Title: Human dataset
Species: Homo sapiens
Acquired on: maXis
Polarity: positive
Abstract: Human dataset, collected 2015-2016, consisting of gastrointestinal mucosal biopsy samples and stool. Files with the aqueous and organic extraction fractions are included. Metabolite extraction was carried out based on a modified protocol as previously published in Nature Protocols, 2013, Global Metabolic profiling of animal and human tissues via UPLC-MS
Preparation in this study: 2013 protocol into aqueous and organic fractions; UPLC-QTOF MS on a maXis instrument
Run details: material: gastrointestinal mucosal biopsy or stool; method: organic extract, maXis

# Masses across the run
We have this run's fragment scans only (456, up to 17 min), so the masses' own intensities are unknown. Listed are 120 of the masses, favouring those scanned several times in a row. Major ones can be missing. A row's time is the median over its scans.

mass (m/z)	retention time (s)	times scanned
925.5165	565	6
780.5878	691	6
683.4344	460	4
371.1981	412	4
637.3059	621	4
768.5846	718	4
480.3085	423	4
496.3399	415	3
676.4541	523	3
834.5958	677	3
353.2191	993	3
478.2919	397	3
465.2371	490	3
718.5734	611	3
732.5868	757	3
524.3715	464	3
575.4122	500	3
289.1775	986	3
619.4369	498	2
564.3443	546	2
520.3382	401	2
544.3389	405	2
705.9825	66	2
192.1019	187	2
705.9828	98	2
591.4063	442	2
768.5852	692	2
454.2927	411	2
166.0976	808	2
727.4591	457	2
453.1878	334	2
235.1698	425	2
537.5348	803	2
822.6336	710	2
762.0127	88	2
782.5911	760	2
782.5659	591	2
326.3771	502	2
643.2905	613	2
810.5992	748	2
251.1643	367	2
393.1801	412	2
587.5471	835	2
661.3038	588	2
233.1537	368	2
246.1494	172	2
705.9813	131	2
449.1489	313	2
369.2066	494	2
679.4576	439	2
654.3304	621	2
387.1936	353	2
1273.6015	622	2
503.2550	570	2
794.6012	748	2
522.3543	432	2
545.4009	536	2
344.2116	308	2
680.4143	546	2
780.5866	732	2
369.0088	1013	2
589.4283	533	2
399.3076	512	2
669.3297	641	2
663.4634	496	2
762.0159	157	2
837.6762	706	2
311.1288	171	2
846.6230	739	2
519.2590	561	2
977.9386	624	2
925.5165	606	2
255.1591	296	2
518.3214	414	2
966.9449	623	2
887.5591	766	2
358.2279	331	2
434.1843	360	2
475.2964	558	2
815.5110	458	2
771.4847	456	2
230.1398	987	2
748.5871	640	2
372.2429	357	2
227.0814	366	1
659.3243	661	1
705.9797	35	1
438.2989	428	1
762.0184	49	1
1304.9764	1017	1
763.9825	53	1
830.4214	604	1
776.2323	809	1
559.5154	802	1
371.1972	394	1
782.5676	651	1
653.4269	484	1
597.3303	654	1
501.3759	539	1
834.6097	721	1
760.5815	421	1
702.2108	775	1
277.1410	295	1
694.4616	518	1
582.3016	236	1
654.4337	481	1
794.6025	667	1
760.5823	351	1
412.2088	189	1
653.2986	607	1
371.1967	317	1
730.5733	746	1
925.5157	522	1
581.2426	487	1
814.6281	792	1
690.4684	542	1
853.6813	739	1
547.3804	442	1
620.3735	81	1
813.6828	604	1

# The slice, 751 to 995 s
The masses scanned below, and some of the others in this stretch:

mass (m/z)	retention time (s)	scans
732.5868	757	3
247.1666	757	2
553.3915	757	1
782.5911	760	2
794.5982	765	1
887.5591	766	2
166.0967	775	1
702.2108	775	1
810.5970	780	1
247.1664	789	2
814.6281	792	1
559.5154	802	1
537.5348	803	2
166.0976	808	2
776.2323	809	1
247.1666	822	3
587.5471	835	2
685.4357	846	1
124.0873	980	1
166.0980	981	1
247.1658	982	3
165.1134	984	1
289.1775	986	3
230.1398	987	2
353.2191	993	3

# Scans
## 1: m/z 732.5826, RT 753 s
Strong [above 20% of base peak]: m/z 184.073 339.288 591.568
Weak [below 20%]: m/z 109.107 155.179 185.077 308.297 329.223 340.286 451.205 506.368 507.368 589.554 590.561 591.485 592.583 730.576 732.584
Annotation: Tentative composition C41H83NO7P+. This scan alone may not settle the call.
Peaks:
- 732.584: C41H83NO7P+ precursor
- 591.568: C39H75O3+ (loss of C2H8NO4P)
- 590.561: C35H77NO3P+ (loss of C6H6O4)
- 589.554: C39H73O3+
- 340.286: C20H38NO3+
- 339.288: C21H39O3+
- 329.223: C18H34O3P+
- 308.297: C20H38NO+
- 155.179: C11H23+

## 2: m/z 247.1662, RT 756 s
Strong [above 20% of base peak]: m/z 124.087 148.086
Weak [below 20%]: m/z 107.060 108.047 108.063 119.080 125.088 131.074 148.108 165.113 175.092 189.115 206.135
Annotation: Tentative composition C12H19N6+. This spectrum alone may not be enough to confirm it.
Peaks:
- 165.113: C8H13N4+ (loss of C4H6N2)
- 148.086: C8H10N3+ (loss of C4H9N3)
- 124.087: C6H10N3+ (loss of C6H9N3)
- 107.060: C6H7N2+ (loss of C6H12N4)

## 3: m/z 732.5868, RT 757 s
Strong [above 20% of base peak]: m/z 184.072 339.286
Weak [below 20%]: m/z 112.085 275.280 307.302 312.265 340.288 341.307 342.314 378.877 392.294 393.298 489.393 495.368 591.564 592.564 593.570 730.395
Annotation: Tentative composition C41H83NO7P+. Likely class: Glycerophospholipids.
Peaks:
- 592.564: C38H74NO3+ (loss of C3H9O4P)
- 393.298: C24H41O4+
- 342.314: C24H40N+
- 339.286: C21H39O3+

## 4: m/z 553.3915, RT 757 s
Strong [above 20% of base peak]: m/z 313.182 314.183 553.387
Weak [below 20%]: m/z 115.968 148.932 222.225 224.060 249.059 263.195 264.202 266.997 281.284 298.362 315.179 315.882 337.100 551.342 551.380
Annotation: Tentative composition C30H58NaO5S+. This scan alone may not settle the call.
Ranked candidates for C30H58O5S [M+Na]+:
- Didodecyl 3,3'-sulphinylbispropionate, CCCCCCCCCCCCOC(=O)CC[S+]([O-])CCC(=O)OCCCCCCCCCCCC 0.24
- something else 0.76
Peaks:
- 281.284: C19H37O+

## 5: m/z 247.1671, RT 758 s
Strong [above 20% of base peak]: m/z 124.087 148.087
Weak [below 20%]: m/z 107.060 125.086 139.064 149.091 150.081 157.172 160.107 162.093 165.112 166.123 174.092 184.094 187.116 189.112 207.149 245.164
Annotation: Tentative composition C16H23O2+. This scan alone may not settle the call.

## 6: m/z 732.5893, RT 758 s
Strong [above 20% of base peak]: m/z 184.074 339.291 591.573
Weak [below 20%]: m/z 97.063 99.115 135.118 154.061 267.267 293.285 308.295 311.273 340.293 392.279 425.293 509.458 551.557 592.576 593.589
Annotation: Tentative composition C41H83NO7P+. Likely class: Glycerophospholipids.
Peaks:
- 593.589: C39H77O3+ (loss of C2H6NO4P)
- 591.573: C39H75O3+ (loss of C2H8NO4P)
- 551.557: C40H71+
- 509.458: C32H61O4+
- 392.279: C23H38NO4+
- 311.273: C23H35+
- 308.295: C20H38NO+
- 293.285: C20H37O+
- 267.267: C18H35O+
- 154.061: C4H13NO3P+

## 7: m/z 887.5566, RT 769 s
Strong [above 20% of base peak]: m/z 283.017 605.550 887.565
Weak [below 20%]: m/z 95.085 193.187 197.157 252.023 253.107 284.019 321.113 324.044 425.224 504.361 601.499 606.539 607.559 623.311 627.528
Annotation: Probably PI 36:1, C45H85O13P, as [M+Na]+.
Peaks:
- 887.565: C45H85NaO13P+ precursor
- 623.311: C27H53NaO12P+
- 283.017: C6H13NaO9P+
- 253.107: C13H17O5+
- 95.085: C7H11+

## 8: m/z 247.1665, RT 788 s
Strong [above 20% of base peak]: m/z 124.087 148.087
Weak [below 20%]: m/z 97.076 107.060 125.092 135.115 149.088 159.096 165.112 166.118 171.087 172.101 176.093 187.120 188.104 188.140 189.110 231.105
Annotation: Tentative composition C12H19N6+.
Peaks:
- 176.093: C8H10N5+ (loss of C4H9N)
- 165.112: C8H13N4+ (loss of C4H6N2)
- 148.087: C8H10N3+ (loss of C4H9N3)
- 124.087: C6H10N3+ (loss of C6H9N3)
- 107.060: C6H7N2+ (loss of C6H12N4)
- 97.076: C5H9N2+ (loss of C7H10N4)

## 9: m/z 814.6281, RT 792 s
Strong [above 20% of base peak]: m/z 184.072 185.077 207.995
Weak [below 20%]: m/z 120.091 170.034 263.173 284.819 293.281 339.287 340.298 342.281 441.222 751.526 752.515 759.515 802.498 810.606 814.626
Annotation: [M+H]+ of PC 38:2, C46H88NO8P (rule-based lipid annotation).
Peaks:
- 814.626: C46H89NO8P+ precursor
- 340.298: C24H38N+
- 339.287: C21H39O3+
- 293.281: C20H37O+

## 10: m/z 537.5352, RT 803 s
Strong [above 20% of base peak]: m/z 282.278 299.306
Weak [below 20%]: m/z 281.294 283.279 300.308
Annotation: Ion C34H69N2O2+, likely [M+H]+ of C34H68N2O2; structure open. Likely class: Fatty Acyls.
Ranked candidates for C34H68N2O2 [M+H]+:
- N-[2-(hexadecanoylamino)ethyl]hexadecanamide, CCCCCCCCCCCCCCCC(=O)NCCNC(=O)CCCCCCCCCCCCCCC 0.38
- something else 0.62
Peaks:
- 299.306: C18H39N2O+
- 282.278: C18H36NO+
- 281.294: C18H37N2+

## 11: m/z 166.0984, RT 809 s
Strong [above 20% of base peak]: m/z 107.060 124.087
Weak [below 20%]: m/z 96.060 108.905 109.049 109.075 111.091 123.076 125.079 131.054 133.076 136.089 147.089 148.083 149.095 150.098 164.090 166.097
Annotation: Tentative composition C8H12N3O+. This scan alone may not settle the call.
Peaks:
- 124.087: C6H10N3+ (loss of C2H2O)
- 111.091: C6H11N2+ (loss of C2HNO)
- 109.075: C6H9N2+ (loss of C2H3NO)
- 107.060: C6H7N2+ (loss of C2H5NO)

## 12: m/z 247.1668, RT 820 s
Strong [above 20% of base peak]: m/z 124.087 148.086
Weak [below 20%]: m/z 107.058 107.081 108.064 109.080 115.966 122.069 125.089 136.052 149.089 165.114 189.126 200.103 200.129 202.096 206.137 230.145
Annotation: Tentative composition C16H23O2+. This scan alone may not settle the call.
Peaks:
- 189.126: C13H17O+ (loss of C3H6O)

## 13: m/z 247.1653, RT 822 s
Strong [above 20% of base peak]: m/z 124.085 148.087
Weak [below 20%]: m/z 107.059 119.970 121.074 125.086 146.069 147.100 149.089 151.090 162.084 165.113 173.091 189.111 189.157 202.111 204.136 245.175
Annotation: Tentative composition C11H23N2O4+. This scan alone may not settle the call.

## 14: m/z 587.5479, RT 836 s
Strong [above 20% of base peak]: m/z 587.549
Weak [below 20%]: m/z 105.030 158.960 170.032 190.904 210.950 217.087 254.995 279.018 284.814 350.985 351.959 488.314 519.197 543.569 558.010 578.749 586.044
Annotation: Tentative composition C36H72N2NaO2+. Another ion of the same compound would help confirm this.

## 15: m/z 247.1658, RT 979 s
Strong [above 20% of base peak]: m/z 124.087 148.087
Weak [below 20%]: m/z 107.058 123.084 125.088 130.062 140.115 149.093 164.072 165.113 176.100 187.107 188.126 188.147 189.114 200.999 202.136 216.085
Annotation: Tentative composition C12H19N6+. Another ion of the same compound would help confirm this.
Peaks:
- 189.114: C10H13N4+ (loss of C2H6N2)
- 165.113: C8H13N4+ (loss of C4H6N2)
- 148.087: C8H10N3+ (loss of C4H9N3)
- 124.087: C6H10N3+ (loss of C6H9N3)

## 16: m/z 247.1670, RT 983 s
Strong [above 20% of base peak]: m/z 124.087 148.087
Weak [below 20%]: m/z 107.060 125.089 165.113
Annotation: Tentative composition C12H19N6+.
Peaks:
- 165.113: C8H13N4+ (loss of C4H6N2)
- 148.087: C8H10N3+ (loss of C4H9N3)
- 124.087: C6H10N3+ (loss of C6H9N3)
- 107.060: C6H7N2+ (loss of C6H12N4)

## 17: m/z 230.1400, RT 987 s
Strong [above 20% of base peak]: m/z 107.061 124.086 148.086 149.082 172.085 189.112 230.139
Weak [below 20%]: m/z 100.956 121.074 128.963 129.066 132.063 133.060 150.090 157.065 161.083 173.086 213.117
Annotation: The ion is C12H16N5+. Likely class: Diazines.
Peaks:
- 189.112: C10H13N4+ (loss of C2H3N)
- 172.085: C10H10N3+ (loss of C2H6N2)
- 161.083: C8H9N4+ (loss of C4H7N)
- 149.082: C7H9N4+ (loss of C5H7N)
- 148.086: C8H10N3+ (loss of C4H6N2)
- 124.086: C6H10N3+ (loss of C6H6N2)
- 107.061: C6H7N2+ (loss of C6H9N3)

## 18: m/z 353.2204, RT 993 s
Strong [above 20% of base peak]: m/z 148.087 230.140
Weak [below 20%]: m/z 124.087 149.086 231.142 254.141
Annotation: Formula candidates: C17H29N4O4+, score 0.09.

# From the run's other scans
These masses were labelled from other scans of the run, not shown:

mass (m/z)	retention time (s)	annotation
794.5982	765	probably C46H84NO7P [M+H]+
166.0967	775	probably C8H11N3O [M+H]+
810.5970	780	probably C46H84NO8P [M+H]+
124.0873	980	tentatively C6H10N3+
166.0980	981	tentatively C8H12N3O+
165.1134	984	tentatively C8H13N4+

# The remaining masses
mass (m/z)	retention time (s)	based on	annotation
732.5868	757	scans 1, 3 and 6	tentatively C41H83NO7P+
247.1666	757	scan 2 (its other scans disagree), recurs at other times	tentatively C12H19N6+ (perhaps background, or a peak's tail)
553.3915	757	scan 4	tentatively C30H58NaO5S+
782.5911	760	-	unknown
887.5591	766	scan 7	likely PI 36:1, C45H85O13P [M+Na]+
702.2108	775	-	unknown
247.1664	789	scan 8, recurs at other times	tentatively C12H19N6+ (perhaps background, or a peak's tail)
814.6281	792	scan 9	PC 38:2, C46H88NO8P [M+H]+
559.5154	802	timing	probably [M+Na]+ of the molecule that gives 537.5348 (C34H68N2O2)
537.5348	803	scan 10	probably C34H68N2O2 [M+H]+
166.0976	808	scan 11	tentatively C8H12N3O+
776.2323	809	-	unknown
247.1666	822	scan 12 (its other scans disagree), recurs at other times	tentatively C16H23O2+ (perhaps background, or a peak's tail)
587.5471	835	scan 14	tentatively C36H72N2NaO2+
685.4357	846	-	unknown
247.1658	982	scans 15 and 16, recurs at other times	tentatively C12H19N6+ (perhaps background, or a peak's tail)
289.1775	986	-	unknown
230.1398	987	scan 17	C12H16N5+
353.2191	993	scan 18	unknown

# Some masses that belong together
- At 803 s, 2 masses probably come from one molecule, C34H68N2O2: 537.5348 [M+H]+ and 559.5154 [M+Na]+.